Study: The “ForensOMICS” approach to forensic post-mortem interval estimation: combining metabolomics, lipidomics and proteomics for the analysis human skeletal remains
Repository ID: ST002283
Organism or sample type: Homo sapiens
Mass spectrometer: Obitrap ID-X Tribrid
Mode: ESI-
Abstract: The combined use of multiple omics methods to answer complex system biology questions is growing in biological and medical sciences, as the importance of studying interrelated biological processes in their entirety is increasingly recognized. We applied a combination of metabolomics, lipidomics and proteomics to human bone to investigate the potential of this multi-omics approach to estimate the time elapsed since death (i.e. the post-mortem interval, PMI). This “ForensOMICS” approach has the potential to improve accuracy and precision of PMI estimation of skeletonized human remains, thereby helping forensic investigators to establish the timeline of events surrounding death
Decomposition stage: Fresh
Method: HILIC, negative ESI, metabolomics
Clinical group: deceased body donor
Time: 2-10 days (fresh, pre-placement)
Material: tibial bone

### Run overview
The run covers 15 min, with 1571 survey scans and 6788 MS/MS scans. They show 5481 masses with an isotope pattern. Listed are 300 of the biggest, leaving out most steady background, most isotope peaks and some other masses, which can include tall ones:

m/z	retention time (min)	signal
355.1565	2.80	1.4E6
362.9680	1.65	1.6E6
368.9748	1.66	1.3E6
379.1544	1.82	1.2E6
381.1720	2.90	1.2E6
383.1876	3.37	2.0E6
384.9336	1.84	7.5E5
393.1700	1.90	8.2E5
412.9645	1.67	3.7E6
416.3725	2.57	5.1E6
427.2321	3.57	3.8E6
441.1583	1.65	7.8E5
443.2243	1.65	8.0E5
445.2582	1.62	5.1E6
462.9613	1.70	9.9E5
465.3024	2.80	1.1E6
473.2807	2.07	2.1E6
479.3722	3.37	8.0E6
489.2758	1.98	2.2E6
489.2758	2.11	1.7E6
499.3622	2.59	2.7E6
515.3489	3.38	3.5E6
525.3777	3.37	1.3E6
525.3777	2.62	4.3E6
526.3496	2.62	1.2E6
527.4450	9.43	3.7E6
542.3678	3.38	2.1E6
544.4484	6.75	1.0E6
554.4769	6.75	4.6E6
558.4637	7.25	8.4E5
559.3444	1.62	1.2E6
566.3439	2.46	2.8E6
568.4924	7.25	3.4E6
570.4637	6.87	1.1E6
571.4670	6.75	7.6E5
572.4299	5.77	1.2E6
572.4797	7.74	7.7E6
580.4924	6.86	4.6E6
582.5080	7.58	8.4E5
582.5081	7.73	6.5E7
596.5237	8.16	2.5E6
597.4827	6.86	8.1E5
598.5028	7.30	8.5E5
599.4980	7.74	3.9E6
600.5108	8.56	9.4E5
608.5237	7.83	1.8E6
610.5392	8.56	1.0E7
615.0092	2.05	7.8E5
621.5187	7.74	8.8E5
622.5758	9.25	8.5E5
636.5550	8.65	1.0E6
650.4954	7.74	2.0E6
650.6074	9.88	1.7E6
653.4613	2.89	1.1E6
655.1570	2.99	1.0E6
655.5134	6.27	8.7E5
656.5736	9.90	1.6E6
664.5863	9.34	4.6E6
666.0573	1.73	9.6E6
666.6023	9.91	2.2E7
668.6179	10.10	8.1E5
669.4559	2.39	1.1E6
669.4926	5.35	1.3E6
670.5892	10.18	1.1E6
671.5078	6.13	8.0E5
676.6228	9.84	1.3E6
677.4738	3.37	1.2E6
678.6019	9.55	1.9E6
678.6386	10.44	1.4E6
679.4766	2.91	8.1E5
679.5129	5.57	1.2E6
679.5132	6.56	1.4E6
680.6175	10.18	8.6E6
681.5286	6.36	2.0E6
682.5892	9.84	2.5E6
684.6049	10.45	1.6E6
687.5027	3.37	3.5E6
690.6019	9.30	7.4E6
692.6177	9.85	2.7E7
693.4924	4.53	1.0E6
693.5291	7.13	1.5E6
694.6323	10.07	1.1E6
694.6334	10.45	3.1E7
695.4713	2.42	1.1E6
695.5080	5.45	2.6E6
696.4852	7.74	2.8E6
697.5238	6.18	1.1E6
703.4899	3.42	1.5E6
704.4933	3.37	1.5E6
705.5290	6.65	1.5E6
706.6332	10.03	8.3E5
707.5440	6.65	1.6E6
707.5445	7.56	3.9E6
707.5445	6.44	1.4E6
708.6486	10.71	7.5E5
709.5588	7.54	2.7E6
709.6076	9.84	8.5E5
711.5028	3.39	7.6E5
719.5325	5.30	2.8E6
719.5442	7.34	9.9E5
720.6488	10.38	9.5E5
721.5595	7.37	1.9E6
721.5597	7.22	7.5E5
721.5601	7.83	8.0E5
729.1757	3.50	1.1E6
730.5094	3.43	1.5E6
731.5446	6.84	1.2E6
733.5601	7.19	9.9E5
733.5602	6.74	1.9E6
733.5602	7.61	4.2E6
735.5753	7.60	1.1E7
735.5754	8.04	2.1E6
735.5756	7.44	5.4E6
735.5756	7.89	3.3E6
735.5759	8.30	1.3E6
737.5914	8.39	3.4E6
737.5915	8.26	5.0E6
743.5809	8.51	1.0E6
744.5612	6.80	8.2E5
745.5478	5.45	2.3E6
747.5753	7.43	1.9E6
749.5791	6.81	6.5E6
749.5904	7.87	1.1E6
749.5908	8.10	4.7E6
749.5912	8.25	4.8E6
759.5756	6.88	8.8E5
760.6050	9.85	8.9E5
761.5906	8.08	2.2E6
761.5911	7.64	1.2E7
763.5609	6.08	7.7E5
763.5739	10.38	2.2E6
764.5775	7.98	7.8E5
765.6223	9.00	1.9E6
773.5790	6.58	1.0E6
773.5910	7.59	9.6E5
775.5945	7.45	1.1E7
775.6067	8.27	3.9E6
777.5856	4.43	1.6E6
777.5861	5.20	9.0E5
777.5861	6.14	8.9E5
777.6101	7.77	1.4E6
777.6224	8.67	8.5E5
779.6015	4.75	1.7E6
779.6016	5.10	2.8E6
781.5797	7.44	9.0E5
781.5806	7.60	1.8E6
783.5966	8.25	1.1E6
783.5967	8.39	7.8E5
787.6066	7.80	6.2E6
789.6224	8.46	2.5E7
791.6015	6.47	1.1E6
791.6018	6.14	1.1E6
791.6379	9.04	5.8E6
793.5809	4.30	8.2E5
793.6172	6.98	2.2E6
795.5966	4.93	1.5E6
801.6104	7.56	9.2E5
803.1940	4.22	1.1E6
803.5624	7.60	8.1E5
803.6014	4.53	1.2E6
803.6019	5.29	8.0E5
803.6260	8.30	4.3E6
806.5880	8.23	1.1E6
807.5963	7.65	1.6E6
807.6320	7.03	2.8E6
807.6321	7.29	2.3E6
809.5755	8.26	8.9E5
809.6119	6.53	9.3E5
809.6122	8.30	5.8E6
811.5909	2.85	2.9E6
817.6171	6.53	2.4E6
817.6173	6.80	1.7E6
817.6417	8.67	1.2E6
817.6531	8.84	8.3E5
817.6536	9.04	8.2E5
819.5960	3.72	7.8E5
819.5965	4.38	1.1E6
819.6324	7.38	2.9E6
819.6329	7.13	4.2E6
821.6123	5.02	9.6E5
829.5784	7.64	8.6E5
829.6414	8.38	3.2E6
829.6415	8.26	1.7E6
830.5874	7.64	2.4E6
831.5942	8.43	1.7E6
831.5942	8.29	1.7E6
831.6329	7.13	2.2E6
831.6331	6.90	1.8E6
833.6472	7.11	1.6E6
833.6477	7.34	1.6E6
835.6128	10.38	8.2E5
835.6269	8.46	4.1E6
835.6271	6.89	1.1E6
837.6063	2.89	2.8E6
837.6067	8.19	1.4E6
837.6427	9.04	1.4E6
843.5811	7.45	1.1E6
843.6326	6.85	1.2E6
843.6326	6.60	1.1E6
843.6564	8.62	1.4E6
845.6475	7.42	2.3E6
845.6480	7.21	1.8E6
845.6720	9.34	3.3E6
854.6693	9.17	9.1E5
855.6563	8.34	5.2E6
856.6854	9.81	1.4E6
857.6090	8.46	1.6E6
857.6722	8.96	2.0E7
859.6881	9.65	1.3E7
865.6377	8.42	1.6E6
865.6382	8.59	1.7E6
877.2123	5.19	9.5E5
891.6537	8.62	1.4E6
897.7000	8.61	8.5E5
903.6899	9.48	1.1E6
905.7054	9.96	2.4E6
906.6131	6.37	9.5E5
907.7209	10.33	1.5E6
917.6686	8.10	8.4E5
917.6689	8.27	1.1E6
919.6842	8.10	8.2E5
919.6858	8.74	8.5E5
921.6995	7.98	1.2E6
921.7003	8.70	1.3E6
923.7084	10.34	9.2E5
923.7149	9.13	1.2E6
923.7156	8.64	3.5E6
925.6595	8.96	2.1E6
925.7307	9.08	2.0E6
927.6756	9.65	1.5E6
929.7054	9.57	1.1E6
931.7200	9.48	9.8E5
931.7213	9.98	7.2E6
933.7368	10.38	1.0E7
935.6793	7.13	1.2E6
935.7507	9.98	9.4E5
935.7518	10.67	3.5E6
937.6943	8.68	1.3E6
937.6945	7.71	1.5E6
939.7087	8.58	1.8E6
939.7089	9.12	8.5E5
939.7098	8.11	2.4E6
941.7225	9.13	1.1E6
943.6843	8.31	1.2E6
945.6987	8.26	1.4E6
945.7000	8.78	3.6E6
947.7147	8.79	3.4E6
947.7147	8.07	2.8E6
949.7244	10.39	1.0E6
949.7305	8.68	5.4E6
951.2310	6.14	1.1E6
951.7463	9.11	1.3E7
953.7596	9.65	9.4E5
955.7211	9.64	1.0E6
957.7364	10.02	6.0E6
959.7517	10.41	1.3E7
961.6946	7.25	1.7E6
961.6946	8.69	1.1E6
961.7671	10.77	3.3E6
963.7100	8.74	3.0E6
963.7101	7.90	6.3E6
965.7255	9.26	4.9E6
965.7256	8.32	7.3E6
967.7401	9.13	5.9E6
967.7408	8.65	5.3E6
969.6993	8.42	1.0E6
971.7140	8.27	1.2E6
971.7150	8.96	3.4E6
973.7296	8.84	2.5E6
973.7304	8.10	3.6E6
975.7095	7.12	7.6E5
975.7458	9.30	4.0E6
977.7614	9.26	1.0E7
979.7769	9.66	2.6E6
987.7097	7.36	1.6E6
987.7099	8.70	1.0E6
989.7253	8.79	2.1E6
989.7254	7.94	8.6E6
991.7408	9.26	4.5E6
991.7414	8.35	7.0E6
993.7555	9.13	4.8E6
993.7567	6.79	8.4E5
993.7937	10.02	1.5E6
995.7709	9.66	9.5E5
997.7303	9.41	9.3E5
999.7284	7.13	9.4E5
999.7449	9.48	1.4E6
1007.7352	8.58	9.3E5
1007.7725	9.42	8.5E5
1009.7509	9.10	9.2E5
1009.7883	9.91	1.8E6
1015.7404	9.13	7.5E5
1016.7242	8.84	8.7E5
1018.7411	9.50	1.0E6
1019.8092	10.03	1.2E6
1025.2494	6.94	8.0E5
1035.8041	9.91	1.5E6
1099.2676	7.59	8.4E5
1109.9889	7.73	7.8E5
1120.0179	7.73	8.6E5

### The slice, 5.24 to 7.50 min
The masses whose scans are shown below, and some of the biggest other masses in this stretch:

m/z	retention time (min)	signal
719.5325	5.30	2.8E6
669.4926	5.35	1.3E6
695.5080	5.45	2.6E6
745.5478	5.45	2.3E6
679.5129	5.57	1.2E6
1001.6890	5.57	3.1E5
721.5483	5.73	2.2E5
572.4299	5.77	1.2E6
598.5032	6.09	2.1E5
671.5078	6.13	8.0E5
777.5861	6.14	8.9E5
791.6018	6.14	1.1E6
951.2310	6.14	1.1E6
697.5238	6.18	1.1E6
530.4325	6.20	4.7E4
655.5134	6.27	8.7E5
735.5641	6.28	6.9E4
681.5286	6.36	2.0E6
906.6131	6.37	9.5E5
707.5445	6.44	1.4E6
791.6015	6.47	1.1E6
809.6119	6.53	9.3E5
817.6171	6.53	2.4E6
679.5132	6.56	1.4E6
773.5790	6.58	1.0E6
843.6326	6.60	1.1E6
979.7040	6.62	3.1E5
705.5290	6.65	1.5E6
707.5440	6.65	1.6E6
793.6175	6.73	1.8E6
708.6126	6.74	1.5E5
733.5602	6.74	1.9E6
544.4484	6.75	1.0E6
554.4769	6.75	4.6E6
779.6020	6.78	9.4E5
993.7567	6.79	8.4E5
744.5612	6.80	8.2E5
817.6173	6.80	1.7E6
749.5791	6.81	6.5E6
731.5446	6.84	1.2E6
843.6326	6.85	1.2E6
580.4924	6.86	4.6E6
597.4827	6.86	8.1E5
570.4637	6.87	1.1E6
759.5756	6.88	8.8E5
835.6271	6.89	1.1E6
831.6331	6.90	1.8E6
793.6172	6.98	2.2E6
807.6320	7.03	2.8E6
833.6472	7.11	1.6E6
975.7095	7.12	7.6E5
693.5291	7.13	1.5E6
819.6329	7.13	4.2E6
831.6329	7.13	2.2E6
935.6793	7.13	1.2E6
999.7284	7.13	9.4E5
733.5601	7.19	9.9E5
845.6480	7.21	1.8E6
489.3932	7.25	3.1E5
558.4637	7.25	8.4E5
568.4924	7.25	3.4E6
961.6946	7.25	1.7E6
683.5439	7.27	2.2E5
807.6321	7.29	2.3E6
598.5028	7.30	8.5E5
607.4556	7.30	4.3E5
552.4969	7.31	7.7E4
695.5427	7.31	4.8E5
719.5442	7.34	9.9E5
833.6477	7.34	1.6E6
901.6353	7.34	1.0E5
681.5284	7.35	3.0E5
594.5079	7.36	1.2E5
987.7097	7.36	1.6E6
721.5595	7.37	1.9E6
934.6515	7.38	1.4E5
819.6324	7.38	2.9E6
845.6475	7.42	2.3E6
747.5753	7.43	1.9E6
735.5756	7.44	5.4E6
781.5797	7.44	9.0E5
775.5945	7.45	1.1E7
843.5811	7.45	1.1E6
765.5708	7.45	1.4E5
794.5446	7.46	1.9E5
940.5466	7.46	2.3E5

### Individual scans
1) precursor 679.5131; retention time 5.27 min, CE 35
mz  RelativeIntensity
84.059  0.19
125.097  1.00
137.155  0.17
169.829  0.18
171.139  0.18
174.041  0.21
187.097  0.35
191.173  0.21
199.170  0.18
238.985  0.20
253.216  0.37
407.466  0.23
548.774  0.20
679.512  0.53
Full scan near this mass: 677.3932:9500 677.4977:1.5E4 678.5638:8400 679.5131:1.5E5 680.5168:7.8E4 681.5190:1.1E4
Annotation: Ion formula probably C40H71O8-. A better scan would help confirm this.

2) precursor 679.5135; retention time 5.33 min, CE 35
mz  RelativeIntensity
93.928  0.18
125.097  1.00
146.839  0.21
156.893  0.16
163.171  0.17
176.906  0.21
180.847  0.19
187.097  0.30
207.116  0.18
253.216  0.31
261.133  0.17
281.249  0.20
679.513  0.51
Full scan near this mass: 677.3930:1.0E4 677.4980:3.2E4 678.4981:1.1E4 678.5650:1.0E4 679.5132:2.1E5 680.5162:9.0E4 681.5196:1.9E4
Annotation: Composition C40H71O8-; not identified further. A better scan would help confirm this.

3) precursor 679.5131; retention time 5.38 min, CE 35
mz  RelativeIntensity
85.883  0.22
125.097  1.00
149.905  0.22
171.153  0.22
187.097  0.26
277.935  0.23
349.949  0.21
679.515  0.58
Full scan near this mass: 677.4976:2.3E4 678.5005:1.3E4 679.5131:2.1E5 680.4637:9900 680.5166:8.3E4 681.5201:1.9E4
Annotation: Ion formula probably C40H71O8-. A better scan would help confirm this.

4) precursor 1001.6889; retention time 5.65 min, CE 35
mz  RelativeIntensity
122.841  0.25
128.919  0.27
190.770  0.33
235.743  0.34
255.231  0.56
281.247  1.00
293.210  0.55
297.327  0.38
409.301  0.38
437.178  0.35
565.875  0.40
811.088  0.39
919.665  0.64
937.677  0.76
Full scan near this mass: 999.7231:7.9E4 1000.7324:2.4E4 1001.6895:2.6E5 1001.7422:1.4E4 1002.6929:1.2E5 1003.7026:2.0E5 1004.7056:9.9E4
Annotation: Neutral losses: CH2O2 + H2O to 937.677.

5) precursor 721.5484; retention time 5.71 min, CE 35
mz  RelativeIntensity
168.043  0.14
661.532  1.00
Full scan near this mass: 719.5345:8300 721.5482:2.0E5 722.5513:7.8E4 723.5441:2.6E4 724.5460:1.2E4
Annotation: [M+HCOO]- of SM 32:0;O2, C37H77N2O6P (rule-based lipid annotation).

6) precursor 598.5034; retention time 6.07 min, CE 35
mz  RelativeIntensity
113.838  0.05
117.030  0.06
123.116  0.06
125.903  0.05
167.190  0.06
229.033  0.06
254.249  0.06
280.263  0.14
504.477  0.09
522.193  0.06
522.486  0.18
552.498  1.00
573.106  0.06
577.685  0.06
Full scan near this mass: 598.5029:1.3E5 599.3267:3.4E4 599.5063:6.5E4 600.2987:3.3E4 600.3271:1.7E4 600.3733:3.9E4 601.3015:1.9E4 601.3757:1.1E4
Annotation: Composition C35H68NO6-; not identified further.

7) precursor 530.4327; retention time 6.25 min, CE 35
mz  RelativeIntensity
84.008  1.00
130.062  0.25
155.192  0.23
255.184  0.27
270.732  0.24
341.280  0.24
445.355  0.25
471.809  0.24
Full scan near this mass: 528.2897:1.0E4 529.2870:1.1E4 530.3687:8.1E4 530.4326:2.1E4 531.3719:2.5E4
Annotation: Ranked ion formulas (unconfirmed): C32H56N3O3-, score 0.19. The spectrum may be mixed.

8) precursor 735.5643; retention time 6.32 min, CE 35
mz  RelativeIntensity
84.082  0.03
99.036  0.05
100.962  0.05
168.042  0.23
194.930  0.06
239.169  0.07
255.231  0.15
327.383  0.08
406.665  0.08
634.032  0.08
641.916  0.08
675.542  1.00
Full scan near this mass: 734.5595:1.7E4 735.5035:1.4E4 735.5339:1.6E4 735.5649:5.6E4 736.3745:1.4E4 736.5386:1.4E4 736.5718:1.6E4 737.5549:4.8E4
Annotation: sphingomyelin; SM 33:0;O2; C38H79N2O6P; [M+HCOO]-. Only the total of carbons and double bonds is known.

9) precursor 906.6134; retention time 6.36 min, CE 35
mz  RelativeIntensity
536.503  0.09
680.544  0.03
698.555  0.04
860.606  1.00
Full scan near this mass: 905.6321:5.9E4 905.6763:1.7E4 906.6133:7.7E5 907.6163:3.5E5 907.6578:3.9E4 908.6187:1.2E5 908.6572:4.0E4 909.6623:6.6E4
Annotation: Composition C47H88NO15-; not identified further. Likely class: Sphingolipids.

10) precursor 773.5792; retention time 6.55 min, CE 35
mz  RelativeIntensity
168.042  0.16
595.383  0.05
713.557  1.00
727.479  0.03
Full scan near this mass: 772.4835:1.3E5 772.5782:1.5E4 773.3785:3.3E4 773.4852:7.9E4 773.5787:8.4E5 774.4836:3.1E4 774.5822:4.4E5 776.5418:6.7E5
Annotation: Lipid: SM 36:2;O2 (C41H81N2O6P, [M+HCOO]-).

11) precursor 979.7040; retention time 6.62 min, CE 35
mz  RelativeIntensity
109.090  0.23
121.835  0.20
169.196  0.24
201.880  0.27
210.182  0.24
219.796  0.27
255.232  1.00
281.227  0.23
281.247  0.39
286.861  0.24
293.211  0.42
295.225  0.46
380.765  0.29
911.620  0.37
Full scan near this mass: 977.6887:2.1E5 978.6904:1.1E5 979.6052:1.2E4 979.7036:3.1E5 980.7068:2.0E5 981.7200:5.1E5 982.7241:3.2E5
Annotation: Unassigned.

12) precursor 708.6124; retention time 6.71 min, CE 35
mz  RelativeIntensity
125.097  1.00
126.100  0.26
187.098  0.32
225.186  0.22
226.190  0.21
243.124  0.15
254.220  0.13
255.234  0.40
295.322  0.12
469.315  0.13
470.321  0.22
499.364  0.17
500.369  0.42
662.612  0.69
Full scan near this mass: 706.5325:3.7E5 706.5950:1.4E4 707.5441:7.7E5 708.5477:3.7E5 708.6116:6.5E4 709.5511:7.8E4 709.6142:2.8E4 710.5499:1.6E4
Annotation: A weak lead: Cer 42:2;O3, C42H81NO4, [M+HCOO]-. A better scan would help confirm this. The spectrum may be mixed.

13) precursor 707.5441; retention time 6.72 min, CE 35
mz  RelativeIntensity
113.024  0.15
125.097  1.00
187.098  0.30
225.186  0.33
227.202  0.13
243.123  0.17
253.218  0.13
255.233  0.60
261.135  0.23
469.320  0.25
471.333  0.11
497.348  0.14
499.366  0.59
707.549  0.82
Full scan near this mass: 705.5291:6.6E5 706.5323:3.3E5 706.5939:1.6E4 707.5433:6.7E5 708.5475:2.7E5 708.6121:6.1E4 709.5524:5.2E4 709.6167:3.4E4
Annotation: Ion formula probably C42H75O8-.

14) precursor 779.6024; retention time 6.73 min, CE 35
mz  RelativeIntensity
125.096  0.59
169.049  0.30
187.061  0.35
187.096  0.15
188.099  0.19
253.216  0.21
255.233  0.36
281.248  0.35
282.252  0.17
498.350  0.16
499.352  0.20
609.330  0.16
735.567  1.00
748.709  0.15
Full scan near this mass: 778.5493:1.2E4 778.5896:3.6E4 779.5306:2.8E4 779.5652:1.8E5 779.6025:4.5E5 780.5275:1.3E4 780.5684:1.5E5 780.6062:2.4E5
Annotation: Ion formula probably C46H83O9-. A better scan would help confirm this.

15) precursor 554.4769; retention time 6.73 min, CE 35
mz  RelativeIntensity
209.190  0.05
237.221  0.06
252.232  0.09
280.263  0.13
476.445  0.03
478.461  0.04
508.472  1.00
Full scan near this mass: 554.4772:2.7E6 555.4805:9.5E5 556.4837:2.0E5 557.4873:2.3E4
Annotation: Composition C33H64NO5-; not identified further. Likely class: Sphingolipids.

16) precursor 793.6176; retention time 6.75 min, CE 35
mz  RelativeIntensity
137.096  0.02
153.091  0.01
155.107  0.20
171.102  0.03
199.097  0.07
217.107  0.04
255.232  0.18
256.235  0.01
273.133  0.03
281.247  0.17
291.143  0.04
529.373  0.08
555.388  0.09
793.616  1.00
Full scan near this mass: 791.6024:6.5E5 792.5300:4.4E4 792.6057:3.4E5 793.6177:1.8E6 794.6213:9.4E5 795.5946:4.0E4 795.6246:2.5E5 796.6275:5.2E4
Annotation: Ion formula probably C47H85O9-.

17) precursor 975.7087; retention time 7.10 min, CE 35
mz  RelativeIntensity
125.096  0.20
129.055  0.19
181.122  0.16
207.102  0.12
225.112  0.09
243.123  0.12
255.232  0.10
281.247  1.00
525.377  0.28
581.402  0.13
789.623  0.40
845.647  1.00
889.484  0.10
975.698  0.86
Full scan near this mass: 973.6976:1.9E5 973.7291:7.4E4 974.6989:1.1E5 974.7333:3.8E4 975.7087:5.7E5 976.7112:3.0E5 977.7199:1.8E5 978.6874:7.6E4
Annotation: Ion formula probably C57H99O12-.

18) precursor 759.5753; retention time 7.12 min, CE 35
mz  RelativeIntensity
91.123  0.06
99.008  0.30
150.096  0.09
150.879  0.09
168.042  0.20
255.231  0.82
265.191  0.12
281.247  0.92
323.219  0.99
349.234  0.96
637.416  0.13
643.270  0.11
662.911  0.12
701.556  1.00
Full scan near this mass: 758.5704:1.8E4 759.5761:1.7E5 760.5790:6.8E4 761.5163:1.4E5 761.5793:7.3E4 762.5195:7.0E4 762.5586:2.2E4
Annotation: Ion formula probably C46H79O8-. Likely class: Glycerolipids. A better scan would help confirm this.

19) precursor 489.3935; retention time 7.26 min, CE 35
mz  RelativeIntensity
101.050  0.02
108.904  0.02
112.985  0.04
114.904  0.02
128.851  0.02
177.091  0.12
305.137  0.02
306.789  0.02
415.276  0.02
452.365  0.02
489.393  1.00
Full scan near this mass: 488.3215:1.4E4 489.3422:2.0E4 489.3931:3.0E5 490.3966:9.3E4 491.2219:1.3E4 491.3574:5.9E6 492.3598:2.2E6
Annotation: Composition C31H53O4-; not identified further. A better scan would help confirm this.

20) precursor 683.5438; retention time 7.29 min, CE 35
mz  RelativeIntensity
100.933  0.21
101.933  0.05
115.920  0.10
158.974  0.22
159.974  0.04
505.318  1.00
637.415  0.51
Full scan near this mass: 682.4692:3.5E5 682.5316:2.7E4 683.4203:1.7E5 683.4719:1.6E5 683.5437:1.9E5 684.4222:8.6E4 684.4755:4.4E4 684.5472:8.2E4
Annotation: Ion formula probably C40H75O8-. Much of the strong signal is not assigned to this ion. The spectrum may be mixed.

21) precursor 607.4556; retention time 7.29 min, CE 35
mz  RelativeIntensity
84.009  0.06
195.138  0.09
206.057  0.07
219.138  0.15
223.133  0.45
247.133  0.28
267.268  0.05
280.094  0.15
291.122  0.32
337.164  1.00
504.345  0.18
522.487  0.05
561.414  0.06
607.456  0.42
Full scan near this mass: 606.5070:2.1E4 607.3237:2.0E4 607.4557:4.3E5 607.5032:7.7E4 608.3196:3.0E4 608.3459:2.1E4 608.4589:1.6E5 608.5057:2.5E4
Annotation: Ion C36H63O7-, likely [M-H]- of C36H64O7; structure open.

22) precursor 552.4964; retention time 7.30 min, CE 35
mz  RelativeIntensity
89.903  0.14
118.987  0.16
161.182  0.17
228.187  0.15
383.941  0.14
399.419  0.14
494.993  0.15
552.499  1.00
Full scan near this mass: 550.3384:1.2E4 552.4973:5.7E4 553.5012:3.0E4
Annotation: Ion formula probably C34H66NO4-. Another ion of the same compound would help confirm this.

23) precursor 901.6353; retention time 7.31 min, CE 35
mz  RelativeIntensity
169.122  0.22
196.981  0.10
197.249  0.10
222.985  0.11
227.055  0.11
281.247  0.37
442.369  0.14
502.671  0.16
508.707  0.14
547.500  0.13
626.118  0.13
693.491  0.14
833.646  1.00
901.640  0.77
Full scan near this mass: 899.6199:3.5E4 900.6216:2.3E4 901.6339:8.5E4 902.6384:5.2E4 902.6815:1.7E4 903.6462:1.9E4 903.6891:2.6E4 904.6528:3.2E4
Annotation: Ion C51H90NaO11-, likely [M-H+HCOONa]- of C50H90O9; structure open. Another ion of the same compound would help confirm this.

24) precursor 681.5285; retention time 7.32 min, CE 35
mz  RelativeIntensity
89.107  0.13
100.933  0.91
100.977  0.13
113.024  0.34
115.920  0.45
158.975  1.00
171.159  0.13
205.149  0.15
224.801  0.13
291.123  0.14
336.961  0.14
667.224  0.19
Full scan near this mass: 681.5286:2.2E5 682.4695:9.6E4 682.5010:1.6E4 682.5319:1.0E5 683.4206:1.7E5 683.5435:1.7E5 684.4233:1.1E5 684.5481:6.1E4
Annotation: Reads as inorganic or metal-containing ion.

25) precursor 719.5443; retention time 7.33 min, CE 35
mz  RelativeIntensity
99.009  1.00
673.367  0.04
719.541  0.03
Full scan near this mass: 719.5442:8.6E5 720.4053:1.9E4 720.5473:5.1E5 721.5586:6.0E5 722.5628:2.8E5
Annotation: Ion formula probably C43H75O8-.

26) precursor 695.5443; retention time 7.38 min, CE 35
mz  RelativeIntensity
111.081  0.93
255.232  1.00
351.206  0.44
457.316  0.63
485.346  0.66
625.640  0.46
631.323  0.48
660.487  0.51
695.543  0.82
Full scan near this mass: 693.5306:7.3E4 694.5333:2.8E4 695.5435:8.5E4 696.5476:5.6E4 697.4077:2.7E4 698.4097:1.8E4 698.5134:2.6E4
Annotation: Ion formula probably C41H75O8-.

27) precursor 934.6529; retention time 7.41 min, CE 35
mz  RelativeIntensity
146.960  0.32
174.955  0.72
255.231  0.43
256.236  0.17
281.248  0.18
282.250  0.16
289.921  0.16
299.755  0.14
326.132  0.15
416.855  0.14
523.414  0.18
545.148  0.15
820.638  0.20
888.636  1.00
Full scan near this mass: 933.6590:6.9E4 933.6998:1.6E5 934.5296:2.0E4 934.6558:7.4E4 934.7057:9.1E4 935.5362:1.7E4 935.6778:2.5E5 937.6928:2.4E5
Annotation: Ion formula probably C53H93NO10P-. The spectrum may be mixed.

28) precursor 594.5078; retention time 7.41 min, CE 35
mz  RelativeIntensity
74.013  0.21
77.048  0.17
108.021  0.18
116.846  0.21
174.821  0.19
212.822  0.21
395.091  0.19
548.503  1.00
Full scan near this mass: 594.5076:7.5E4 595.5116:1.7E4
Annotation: Neutral losses: CH2O2 to 548.503. Ion formula probably C36H68NO5-.

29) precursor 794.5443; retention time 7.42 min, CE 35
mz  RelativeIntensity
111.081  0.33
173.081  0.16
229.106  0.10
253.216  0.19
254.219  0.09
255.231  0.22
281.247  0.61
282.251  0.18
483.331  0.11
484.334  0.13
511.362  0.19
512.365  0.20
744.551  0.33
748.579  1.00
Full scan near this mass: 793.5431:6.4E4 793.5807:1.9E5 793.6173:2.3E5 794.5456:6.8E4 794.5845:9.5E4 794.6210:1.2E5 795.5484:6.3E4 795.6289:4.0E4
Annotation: Ion formula probably C42H82ClNO8P-. The spectrum may be mixed.

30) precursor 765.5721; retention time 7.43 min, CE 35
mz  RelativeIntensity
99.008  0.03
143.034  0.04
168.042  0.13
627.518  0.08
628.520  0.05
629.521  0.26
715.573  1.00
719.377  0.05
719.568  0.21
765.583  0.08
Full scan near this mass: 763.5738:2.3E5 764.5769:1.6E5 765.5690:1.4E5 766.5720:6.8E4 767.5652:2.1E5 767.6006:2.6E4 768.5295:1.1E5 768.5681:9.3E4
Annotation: Neutral losses: CH2O2 to 719.568. Ion formula probably C41H83ClN2O6P-.

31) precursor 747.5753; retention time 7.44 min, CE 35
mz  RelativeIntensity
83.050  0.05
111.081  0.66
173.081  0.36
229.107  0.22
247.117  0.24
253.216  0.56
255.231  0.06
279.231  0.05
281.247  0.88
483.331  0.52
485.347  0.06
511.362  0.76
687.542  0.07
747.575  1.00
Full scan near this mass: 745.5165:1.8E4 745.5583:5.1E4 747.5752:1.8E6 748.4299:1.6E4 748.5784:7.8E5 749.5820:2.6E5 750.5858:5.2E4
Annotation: Ion C45H79O8-, likely [M-H]- of C45H80O8; structure open. Likely class: Glycerolipids.

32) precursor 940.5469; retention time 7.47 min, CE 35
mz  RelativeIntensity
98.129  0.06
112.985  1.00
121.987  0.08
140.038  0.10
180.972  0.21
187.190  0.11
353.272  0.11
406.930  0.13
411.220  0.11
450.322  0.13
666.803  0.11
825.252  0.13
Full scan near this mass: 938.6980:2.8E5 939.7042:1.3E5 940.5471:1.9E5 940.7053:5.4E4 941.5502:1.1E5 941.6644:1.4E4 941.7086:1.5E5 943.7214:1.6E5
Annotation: Ion formula probably C52H78NO14-. A better scan would help confirm this. Much of the strong signal is not assigned to this ion.

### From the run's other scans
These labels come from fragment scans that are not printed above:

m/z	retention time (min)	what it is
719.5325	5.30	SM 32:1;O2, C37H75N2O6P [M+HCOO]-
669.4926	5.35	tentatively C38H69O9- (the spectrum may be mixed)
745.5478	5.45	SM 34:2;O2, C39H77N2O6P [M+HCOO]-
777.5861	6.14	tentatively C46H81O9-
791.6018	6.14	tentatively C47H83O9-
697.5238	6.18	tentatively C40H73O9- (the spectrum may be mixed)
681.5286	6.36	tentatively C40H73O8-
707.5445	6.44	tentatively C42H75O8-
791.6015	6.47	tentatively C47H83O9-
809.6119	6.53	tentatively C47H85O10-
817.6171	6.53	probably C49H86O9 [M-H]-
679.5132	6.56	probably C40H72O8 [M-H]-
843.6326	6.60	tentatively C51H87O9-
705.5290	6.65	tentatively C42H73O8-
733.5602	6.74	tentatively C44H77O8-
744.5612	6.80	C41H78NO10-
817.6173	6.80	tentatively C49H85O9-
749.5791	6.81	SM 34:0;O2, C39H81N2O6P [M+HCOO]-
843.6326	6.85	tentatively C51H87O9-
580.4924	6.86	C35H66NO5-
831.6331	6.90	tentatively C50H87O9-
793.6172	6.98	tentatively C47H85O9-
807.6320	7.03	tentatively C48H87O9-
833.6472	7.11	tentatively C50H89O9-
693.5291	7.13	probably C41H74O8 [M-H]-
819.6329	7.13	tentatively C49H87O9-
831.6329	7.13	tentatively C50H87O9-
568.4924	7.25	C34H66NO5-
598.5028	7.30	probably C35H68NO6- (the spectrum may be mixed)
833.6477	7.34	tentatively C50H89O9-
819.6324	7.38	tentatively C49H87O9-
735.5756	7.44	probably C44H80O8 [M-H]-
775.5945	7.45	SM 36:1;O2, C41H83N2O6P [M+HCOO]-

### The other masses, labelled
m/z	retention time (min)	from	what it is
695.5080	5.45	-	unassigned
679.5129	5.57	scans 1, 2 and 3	tentatively C40H71O8-
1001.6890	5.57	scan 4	unassigned
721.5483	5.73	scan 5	SM 32:0;O2, C37H77N2O6P [M+HCOO]-
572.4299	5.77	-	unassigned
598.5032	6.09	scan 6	C35H68NO6-
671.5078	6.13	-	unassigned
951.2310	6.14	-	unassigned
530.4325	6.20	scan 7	unassigned
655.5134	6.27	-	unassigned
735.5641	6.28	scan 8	SM 33:0;O2, C38H79N2O6P [M+HCOO]-
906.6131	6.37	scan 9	C47H88NO15-
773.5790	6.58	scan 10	SM 36:2;O2, C41H81N2O6P [M+HCOO]-
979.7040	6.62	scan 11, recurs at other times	unassigned (perhaps background, or a peak's tail)
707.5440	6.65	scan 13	tentatively C42H75O8-
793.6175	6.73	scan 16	tentatively C47H85O9-
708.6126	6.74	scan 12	tentatively Cer 42:2;O3, C42H81NO4 [M+HCOO]- (the spectrum may be mixed)
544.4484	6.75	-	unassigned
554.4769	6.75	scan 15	C33H64NO5-
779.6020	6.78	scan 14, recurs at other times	tentatively C46H83O9- (perhaps background, or a peak's tail)
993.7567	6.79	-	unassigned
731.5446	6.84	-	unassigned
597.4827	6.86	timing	probably [M+NO3]- of the molecule that gives 580.4924 (C34H65NO3)
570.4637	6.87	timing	probably [M+Cl]- of the molecule that gives 580.4924 (C34H65NO3)
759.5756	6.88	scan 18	tentatively C46H79O8-
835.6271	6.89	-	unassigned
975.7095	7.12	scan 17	tentatively C57H99O12-
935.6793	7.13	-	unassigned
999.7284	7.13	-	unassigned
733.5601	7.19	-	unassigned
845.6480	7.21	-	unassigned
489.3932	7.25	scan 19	probably C31H53O4-
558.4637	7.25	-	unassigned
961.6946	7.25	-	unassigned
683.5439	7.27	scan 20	tentatively C40H75O8- (the spectrum may be mixed)
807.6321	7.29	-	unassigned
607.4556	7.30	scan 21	probably C36H64O7 [M-H]-
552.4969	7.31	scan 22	tentatively C34H66NO4-
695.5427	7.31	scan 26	tentatively C41H75O8-
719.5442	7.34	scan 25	tentatively C43H75O8-
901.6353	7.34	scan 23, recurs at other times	probably C50H90O9 [M-H+HCOONa]- (perhaps background, or a peak's tail)
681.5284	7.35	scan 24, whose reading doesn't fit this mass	unassigned
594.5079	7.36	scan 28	tentatively C36H68NO5-
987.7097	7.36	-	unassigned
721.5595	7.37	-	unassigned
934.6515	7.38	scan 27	tentatively C53H93NO10P- (the spectrum may be mixed)
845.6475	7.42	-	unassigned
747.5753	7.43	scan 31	probably C45H80O8 [M-H]-
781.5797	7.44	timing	probably [M+HCOO]- of the molecule that gives 735.5756 (C44H80O8)
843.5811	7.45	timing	probably [M+HCOO+HCOONa]- of the molecule that gives 775.5945 (SM 36:1;O2)
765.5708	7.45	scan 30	tentatively C41H83ClN2O6P-
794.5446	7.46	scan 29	tentatively C42H82ClNO8P- (the spectrum may be mixed)
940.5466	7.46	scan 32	tentatively C52H78NO14- (the spectrum may be mixed)

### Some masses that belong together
- At 6.86 min, 3 masses probably come from one molecule, C34H65NO3: 580.4924 [M+HCOO]-, 570.4637 [M+Cl]- and 597.4827 [M+NO3]-.
- At 7.44 min, 2 masses probably come from one molecule, C44H80O8: 735.5756 [M-H]- and 781.5797 [M+HCOO]-.
- At 7.45 min, 2 masses probably come from one molecule, SM 36:1;O2 (C41H83N2O6P): 775.5945 [M+HCOO]- and 843.5811 [M+HCOO+HCOONa]-.